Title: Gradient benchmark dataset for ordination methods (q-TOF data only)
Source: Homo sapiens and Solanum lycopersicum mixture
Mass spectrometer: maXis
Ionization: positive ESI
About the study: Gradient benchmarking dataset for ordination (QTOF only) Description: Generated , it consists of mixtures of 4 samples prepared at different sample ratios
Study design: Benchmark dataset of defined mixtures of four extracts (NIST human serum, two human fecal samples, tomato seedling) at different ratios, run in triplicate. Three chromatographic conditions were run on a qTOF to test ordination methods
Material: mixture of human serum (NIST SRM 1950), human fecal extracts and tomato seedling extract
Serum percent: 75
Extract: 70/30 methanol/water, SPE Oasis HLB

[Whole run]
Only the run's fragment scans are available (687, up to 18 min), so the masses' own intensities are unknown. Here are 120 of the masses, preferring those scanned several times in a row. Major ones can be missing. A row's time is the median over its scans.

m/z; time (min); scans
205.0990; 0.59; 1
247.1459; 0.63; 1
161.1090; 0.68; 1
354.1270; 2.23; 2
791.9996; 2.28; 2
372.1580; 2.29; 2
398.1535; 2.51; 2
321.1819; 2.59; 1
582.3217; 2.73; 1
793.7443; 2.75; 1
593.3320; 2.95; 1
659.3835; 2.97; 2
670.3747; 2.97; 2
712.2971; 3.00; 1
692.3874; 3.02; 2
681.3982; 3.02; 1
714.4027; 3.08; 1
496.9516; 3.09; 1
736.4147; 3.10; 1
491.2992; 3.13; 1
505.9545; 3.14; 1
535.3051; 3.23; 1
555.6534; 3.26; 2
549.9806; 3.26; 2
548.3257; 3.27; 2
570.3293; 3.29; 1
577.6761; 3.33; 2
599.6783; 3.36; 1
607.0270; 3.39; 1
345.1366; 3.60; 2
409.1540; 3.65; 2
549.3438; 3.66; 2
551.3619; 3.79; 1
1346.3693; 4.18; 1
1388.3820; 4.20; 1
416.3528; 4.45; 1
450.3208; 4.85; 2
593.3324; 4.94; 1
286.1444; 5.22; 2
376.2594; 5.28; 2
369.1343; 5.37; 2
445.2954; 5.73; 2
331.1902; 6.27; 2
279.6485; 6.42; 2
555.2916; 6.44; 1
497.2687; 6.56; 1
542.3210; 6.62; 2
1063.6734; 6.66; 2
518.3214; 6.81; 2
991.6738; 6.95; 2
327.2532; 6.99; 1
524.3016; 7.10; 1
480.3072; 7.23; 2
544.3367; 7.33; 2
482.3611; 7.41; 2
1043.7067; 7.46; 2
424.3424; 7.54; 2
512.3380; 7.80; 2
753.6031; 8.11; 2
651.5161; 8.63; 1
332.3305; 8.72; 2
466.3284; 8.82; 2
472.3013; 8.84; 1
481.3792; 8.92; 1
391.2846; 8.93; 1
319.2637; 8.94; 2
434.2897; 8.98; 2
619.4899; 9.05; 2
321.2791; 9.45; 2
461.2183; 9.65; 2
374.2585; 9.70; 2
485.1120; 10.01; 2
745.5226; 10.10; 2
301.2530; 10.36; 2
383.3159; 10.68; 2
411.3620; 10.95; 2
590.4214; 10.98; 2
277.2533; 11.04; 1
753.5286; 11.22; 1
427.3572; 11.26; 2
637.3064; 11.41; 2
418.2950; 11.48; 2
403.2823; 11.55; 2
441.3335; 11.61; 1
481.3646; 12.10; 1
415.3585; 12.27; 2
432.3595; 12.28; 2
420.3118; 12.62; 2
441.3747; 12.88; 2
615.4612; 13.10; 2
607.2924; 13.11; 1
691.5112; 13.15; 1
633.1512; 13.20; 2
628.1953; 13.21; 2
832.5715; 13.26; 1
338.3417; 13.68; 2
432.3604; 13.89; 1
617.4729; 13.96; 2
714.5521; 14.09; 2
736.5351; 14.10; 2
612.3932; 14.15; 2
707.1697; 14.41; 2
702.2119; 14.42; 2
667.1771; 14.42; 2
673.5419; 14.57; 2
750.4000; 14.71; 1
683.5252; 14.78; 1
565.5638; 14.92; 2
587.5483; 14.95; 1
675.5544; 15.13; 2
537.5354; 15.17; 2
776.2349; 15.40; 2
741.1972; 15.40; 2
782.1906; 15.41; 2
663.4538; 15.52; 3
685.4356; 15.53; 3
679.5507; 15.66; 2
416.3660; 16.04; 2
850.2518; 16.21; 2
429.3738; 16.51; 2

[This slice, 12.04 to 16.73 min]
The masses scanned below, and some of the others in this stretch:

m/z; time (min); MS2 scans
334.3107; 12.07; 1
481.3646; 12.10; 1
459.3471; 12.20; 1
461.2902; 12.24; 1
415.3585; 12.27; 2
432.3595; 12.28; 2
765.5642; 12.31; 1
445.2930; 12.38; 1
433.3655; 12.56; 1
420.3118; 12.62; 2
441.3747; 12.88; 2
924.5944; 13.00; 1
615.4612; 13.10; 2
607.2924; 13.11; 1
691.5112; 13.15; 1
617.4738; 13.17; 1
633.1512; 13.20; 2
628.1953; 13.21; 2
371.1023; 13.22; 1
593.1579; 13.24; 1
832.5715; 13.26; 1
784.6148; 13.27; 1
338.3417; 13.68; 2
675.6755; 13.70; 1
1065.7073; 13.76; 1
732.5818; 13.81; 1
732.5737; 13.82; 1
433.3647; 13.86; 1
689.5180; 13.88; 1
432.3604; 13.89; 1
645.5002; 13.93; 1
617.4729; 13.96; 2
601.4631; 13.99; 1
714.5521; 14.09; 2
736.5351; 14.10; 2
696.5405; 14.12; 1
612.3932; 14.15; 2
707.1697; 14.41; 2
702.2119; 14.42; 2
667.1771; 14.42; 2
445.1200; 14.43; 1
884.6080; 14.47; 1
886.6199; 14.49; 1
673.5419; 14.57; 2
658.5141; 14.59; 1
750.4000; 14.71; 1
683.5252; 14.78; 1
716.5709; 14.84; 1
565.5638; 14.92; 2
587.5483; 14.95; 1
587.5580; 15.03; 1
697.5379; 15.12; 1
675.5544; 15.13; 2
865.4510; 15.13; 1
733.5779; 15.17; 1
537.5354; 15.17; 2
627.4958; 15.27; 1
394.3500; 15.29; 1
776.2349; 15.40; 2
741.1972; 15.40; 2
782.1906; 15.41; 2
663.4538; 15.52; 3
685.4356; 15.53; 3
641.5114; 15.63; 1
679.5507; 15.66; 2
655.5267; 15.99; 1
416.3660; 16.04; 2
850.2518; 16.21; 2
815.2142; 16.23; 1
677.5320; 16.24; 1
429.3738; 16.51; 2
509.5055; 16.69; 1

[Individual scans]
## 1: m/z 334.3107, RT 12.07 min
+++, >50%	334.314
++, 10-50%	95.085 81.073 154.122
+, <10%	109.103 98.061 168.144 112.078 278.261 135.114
The ion is C22H40NO+. Estimated probability 0.93.
Peaks:
  334.314: C22H40NO+ (precursor)
  154.122: C9H16NO+
  109.103: C8H13+
  98.061: C5H8NO+
  95.085: C7H11+

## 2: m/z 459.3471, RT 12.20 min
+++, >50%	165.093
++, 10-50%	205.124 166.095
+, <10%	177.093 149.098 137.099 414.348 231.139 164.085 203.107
C29H47O4+; most likely C29H46O4 as [M+H]+. No structure assigned. Estimated probability 0.86. Class: Prenol lipids.
Peaks:
  231.139: C15H19O2+
  205.124: C13H17O2+
  203.107: C13H15O2+
  177.093: C11H13O2+
  165.093: C10H13O2+
Ranked candidates for C29H46O4 [M+H]+:
  0.13 CC(=CCCC(C)CCCC(C)CCCC1(C)CCc2c(C)c(O)c(C)c(C)c2O1)C(=O)O (in silico)
  0.10 Cc1c(C)c2c(c(C=O)c1O)CCC(C)(C(=O)CCC(C)CCCC(C)CCCC(C)C)O2
  0.77 other

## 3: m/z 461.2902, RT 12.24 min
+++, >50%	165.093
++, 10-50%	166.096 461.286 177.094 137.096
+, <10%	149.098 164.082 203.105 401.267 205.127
Ion formula probably C27H41O6+. This spectrum alone may not be enough to confirm it. Some main peaks are unassigned, so the spectrum may be mixed.

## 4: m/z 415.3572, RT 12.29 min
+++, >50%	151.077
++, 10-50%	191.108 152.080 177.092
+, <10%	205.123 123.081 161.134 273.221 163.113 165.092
C28H47O2+; most likely C28H46O2 as [M+H]+. No structure assigned. Estimated probability 0.70. Class: Prenol lipids.
Peaks:
  205.123: C13H17O2+
  191.108: C12H15O2+
  177.092: C11H13O2+
  151.077: C9H11O2+
  123.081: C8H11O+
Ranked candidates for C28H46O2 [M+H]+:
  0.25 CC(C)=CCCC(C)CCCC(C)CCCC1(C)CCc2cc(O)c(C)c(C)c2O1
  0.13 CC(C)=CCCC(C)CCCC(C)CCCC1(C)CCc2c(C)c(O)cc(C)c2O1
  0.62 other

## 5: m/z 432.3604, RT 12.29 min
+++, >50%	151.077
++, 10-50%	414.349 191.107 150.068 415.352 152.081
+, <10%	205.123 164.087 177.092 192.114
Ranked ion formulas (unconfirmed): C26H46N3O2+, score 0.20.

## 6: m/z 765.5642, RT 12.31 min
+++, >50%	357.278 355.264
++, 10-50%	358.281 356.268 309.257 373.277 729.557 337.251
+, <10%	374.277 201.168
C48H77O7+; most likely C48H76O7 as [M+H]+. No structure assigned. Estimated probability 0.72. Class: Steroids and steroid derivatives. This scan alone may not settle the call.
Peaks:
  373.277: C24H37O3+
  357.278: C24H37O2+
  355.264: C24H35O2+
Ranked candidates for C48H76O7 [M+H]+:
  0.11 CC(CCC(=O)OC1CCC2(C)C(CCC3C2CC(O)C2(C)C(C(C)CCC(=O)O)CCC32)C1)C1CCC2C3CCC4CC(O)CCC4(C)C3CC(=O)C12C
  0.06 CC(CCC(=O)OC1CCC2(C)C(C1)CC(O)C1C2CCC2(C)C(C(C)CCC(=O)O)CCC12)C1CCC2C3C(=O)CC4CC(O)CCC4(C)C3CCC12C
  0.83 other

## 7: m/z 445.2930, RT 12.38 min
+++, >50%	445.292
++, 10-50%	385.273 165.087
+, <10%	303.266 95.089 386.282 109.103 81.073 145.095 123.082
Ion formula probably C25H42NaO5+. Estimated probability 0.53.
Peaks:
  445.292: C25H42NaO5+ (precursor)
  385.273: C23H38NaO3+ (C2H4O2 lost)
  303.266: C19H36NaO+
  123.082: C8H11O+
  109.103: C8H13+

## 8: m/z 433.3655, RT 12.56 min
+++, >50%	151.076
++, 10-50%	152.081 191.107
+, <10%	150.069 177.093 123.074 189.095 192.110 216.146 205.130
Ranked ion formulas (unconfirmed): C28H49O3+, score 0.34.

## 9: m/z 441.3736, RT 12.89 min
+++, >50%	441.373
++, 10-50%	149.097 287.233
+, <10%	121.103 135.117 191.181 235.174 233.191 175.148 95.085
The ion is C30H49O2+. Estimated probability 0.99. Class: Prenol lipids.
Peaks:
  441.373: C30H49O2+ (precursor)
  233.191: C16H25O+
  191.181: C14H23+
  175.148: C13H19+
  149.097: C10H13O+
  135.117: C10H15+
  121.103: C9H13+
  95.085: C7H11+
Ranked candidates for C30H48O2 [M+H]+:
  0.22 11-oxo-alpha-amyrin, CC1CCC2(C)CCC3(C)C(=CC(=O)C4C5(C)CCC(O)C(C)(C)C5CCC43C)C2C1C
  0.78 other

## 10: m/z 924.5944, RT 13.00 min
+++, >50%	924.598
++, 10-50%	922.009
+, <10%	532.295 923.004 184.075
Ion formula probably C50H87NO12P+.

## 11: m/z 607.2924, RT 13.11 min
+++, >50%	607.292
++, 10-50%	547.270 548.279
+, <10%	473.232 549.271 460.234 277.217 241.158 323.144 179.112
Ion formula probably C36H39N4O5+. This scan alone may not settle the call. Estimated probability 0.83.
Peaks:
  607.292: C36H39N4O5+ (precursor)
  547.270: C34H35N4O3+ (C2H4O2 lost)
  473.232: C30H33O5+
  323.144: C24H19O+
  277.217: C18H29O2+

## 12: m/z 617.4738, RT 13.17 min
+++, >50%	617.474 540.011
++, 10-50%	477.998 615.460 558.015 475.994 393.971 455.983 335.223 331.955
Ion formula probably C36H66NaO6+. This scan alone may not settle the call. Some main peaks are unassigned, so the spectrum may be mixed.

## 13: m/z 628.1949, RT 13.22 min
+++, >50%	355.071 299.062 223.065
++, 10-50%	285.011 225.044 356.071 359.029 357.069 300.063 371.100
Reads as siloxane background ion. Estimated probability 0.95.

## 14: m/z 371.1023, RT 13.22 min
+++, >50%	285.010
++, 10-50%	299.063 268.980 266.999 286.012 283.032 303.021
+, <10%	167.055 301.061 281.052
Reads as siloxane background ion. Estimated probability 0.95.

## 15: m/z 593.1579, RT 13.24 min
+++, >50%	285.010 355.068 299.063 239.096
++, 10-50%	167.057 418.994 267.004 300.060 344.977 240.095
Reads as siloxane background ion. Estimated probability 0.95.

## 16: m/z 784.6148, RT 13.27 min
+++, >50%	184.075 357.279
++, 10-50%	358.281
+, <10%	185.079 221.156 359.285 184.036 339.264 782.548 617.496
Ion formula probably C45H87NO7P+. Estimated probability 0.65.
Peaks:
  357.279: C24H37O2+
  221.156: C14H21O2+
  184.075: C5H15NO4P+

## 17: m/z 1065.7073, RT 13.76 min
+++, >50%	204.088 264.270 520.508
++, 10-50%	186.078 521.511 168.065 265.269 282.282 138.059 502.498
[M+H]+ of C54H100N2O18; a weak lead is CCCCCCCCCCCCCC=CC(O)C(COC1OC(CO)C(OC2OC(CO)C(O)C(OC3OC(CO)C(O)C(O)C3NC(C)=O)C2O)C(O)C1O)NC(=O)CCCCCCCCCCCCCCC or something close to it. Estimated probability 0.53. Class: Sphingolipids.
Peaks:
  502.498: C34H64NO+
  282.282: C18H36NO+
  264.270: C18H34N+
  204.088: C8H14NO5+
  186.078: C8H12NO4+
  168.065: C8H10NO3+
Ranked candidates for C54H100N2O18 [M+H]+:
  0.09 CCCCCCCCCCCCCC=CC(O)C(COC1OC(CO)C(OC2OC(CO)C(O)C(OC3OC(CO)C(O)C(O)C3NC(C)=O)C2O)C(O)C1O)NC(=O)CCCCCCCCCCCCCCC
  0.09 GA2 d18:1/16:0, CCCCCCCCCCCCCC=CC(O)C(COC1OC(CO)C(OC2OC(CO)C(OC3OC(CO)C(O)C(O)C3NC(C)=O)C(O)C2O)C(O)C1O)NC(=O)CCCCCCCCCCCCCCC
  0.82 other

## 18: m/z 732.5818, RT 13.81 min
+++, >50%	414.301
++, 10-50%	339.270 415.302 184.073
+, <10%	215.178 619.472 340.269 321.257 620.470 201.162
C44H78NO7+; most likely C44H77NO7 as [M+H]+. No structure assigned. Estimated probability 0.83.
Peaks:
  619.472: C41H63O4+
  414.301: C26H40NO3+
  339.270: C24H35O+
  321.257: C24H33+
Ranked candidates for C44H77NO7 [M+H]+:
  0.16 CCCCCCC(O)CCCCCCCCCCC(=O)OC1CCC2(C)C(CCC3C2CC(O)C2(C)C(C(C)CCC(=O)NCC(=O)O)CCC32)C1 (in silico)
  0.84 other

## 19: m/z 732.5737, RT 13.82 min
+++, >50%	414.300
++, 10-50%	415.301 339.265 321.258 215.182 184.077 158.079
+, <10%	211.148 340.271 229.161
C44H78NO7+; most likely C44H77NO7 as [M+H]+. No structure assigned. Estimated probability 0.85.
Peaks:
  321.258: C24H33+
  229.161: C16H21O+
  215.182: C16H23+
  211.148: C16H19+
  184.077: C12H10NO+
Ranked candidates for C44H77NO7 [M+H]+:
  0.16 CCCCCCC(O)CCCCCCCCCCC(=O)OC1CCC2(C)C(CCC3C2CC(O)C2(C)C(C(C)CCC(=O)NCC(=O)O)CCC32)C1 (in silico)
  0.84 other

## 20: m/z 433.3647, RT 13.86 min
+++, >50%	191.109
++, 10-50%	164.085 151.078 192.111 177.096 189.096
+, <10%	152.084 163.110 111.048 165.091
Ranked ion formulas (unconfirmed): C28H49O3+, score 0.15.

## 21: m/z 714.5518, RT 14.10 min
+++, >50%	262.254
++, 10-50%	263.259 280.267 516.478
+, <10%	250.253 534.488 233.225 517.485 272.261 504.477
C40H76NO9+; most likely C40H75NO9 as [M+H]+. No structure assigned. Estimated probability 0.99. Class: Sphingolipids.
Peaks:
  534.488: C34H64NO3+
  517.485: C31H65O5+
  516.478: C34H62NO2+
  280.267: C18H34NO+
  272.261: C16H34NO2+
  262.254: C18H32N+
  250.253: C17H32N+

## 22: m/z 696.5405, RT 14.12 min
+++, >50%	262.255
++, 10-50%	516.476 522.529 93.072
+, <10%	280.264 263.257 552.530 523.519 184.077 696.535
Appears at about the same time as scan 21, and together they fit one molecule, C40H75NO9, as [M+H]+ there and [M+H-H2O]+ here. Without that clue: Tentatively the lipid HexCer 34:3;O2 (C40H73NO8, [M+H]+). Estimated probability 0.52.
Peaks:
  522.529: C34H68NO2+
  280.264: C18H34NO+
  262.255: C18H32N+
  184.077: C12H10NO+

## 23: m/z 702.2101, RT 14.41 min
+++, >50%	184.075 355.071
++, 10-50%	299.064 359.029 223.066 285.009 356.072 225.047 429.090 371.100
Reads as siloxane background ion. Estimated probability 0.95.

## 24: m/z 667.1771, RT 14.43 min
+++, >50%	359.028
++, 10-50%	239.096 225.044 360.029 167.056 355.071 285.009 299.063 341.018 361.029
Reads as siloxane background ion. Estimated probability 0.95.

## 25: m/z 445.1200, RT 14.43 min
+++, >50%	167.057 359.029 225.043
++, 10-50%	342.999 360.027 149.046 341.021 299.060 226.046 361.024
Reads as siloxane background ion. Estimated probability 0.95.

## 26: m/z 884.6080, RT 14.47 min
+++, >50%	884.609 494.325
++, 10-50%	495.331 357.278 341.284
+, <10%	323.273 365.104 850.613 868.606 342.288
Tentatively the lipid Hex2Cer 34:1;O2 (C46H87NO13, [M+Na]+). Another ion of the same compound would help confirm this. Estimated probability 0.67.

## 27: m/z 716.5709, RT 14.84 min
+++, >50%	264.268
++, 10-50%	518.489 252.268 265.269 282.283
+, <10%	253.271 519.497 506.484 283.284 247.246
C40H78NO9+; most likely C40H77NO9 as [M+H]+. No structure assigned. Estimated probability 0.88. Class: Sphingolipids.
Peaks:
  519.497: C38H63+
  518.489: C38H62+•
  264.268: C18H34N+
  252.268: C17H34N+

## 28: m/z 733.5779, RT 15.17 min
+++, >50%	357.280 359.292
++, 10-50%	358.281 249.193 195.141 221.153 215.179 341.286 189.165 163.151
Ion formula probably C48H77O5+. This scan alone may not settle the call.

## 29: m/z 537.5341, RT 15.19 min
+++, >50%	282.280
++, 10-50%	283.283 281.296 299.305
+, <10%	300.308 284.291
[M+H]+ of C34H68N2O2; a weak lead is N-[2-(hexadecanoylamino)ethyl]hexadecanamide, CCCCCCCCCCCCCCCC(=O)NCCNC(=O)CCCCCCCCCCCCCCC or something close to it. Estimated probability 0.51. Class: Fatty Acyls.
Peaks:
  282.280: C18H36NO+
  281.296: C18H37N2+
Ranked candidates for C34H68N2O2 [M+H]+:
  0.50 N-[2-(hexadecanoylamino)ethyl]hexadecanamide, CCCCCCCCCCCCCCCC(=O)NCCNC(=O)CCCCCCCCCCCCCCC
  0.50 other

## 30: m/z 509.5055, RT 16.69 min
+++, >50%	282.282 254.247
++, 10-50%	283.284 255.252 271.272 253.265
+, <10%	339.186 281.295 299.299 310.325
C32H65N2O2+; most likely C32H64N2O2 as [M+H]+. No structure assigned. Estimated probability 0.91. Class: Fatty Acyls.
Peaks:
  282.282: C18H36NO+
  281.295: C18H37N2+
  254.247: C16H32NO+
  253.265: C16H33N2+
Ranked candidates for C32H64N2O2 [M+H]+:
  0.50 N-[2-(tetradecanoylamino)ethyl]hexadecanamide, CCCCCCCCCCCCCCCC(=O)NCCNC(=O)CCCCCCCCCCCCC
  0.50 other

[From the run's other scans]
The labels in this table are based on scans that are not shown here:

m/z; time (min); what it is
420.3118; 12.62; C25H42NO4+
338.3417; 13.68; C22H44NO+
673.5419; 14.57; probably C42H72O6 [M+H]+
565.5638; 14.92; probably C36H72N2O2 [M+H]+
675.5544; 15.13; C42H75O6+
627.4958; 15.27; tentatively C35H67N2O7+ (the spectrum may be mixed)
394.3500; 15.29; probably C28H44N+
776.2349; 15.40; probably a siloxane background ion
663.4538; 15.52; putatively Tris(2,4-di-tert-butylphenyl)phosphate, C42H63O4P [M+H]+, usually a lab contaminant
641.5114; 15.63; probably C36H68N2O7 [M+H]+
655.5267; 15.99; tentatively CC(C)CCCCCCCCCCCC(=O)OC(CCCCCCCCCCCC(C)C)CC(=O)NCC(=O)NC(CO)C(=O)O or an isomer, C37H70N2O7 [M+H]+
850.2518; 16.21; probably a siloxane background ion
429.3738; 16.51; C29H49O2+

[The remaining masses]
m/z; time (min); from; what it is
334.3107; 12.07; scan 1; C22H40NO+
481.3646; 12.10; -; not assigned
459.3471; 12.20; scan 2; probably C29H46O4 [M+H]+
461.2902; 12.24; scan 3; tentatively C27H41O6+ (the spectrum may be mixed)
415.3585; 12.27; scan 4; probably C28H46O2 [M+H]+
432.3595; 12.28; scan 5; not assigned
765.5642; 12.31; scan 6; probably C48H76O7 [M+H]+
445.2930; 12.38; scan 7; tentatively C25H42NaO5+
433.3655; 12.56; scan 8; not assigned
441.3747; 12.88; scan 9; C30H49O2+
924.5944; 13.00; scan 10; tentatively C50H87NO12P+
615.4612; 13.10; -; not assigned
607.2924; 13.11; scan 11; tentatively C36H39N4O5+
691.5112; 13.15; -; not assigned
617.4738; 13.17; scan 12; tentatively C36H66NaO6+ (the spectrum may be mixed)
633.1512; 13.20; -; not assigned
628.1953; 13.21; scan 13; probably a siloxane background ion
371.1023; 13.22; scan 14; probably a siloxane background ion
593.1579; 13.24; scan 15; probably a siloxane background ion
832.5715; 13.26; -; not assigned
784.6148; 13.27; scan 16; tentatively C45H87NO7P+
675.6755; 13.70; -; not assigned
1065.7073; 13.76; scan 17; tentatively CCCCCCCCCCCCCC=CC(O)C(COC1OC(CO)C(OC2OC(CO)C(O)C(OC3OC(CO)C(O)C(O)C3NC(C)=O)C2O)C(O)C1O)NC(=O)CCCCCCCCCCCCCCC or an isomer, C54H100N2O18 [M+H]+
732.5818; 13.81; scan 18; probably C44H77NO7 [M+H]+
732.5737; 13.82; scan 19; probably C44H77NO7 [M+H]+
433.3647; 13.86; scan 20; not assigned
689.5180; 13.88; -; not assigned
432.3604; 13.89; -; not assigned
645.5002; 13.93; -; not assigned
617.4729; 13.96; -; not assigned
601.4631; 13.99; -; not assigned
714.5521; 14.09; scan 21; probably C40H75NO9 [M+H]+
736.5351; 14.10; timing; probably [M+Na]+ of the molecule that gives 714.5521 (C40H75NO9)
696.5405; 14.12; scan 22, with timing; tentatively HexCer 34:3;O2, C40H73NO8 [M+H]+, though it may just be [M+H-H2O]+ of the molecule that gives 714.5521 (C40H75NO9)
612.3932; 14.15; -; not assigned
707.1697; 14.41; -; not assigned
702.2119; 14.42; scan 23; probably a siloxane background ion
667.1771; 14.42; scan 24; probably a siloxane background ion
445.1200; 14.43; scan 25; probably a siloxane background ion
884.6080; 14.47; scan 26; tentatively Hex2Cer 34:1;O2, C46H87NO13 [M+Na]+
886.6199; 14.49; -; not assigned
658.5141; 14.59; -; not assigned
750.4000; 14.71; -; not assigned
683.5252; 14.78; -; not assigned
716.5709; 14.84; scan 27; probably C40H77NO9 [M+H]+
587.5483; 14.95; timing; probably [M+Na]+ of the molecule that gives 565.5638 (C36H72N2O2)
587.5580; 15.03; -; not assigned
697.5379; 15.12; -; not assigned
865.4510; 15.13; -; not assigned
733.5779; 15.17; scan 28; tentatively C48H77O5+
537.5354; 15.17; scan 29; tentatively N-[2-(hexadecanoylamino)ethyl]hexadecanamide or an isomer, C34H68N2O2 [M+H]+, usually a lab contaminant
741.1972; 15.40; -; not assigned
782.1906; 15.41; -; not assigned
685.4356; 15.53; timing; probably [M+Na]+ of the molecule that gives 663.4538 (putatively Tris(2,4-di-tert-butylphenyl)phosphate), usually a lab contaminant
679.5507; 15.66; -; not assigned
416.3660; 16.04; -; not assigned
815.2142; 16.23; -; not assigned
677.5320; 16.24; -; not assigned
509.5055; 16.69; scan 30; probably C32H64N2O2 [M+H]+

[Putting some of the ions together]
- At 14.09 min, 2 masses probably come from one molecule, C40H75NO9: 714.5521 [M+H]+ and 736.5351 [M+Na]+.
- At 14.92 min, 2 masses probably come from one molecule, C36H72N2O2: 565.5638 [M+H]+ and 587.5483 [M+Na]+.
- At 15.52 min, 2 masses probably come from one molecule, putatively Tris(2,4-di-tert-butylphenyl)phosphate (C42H63O4P), usually a lab contaminant: 663.4538 [M+H]+ and 685.4356 [M+Na]+.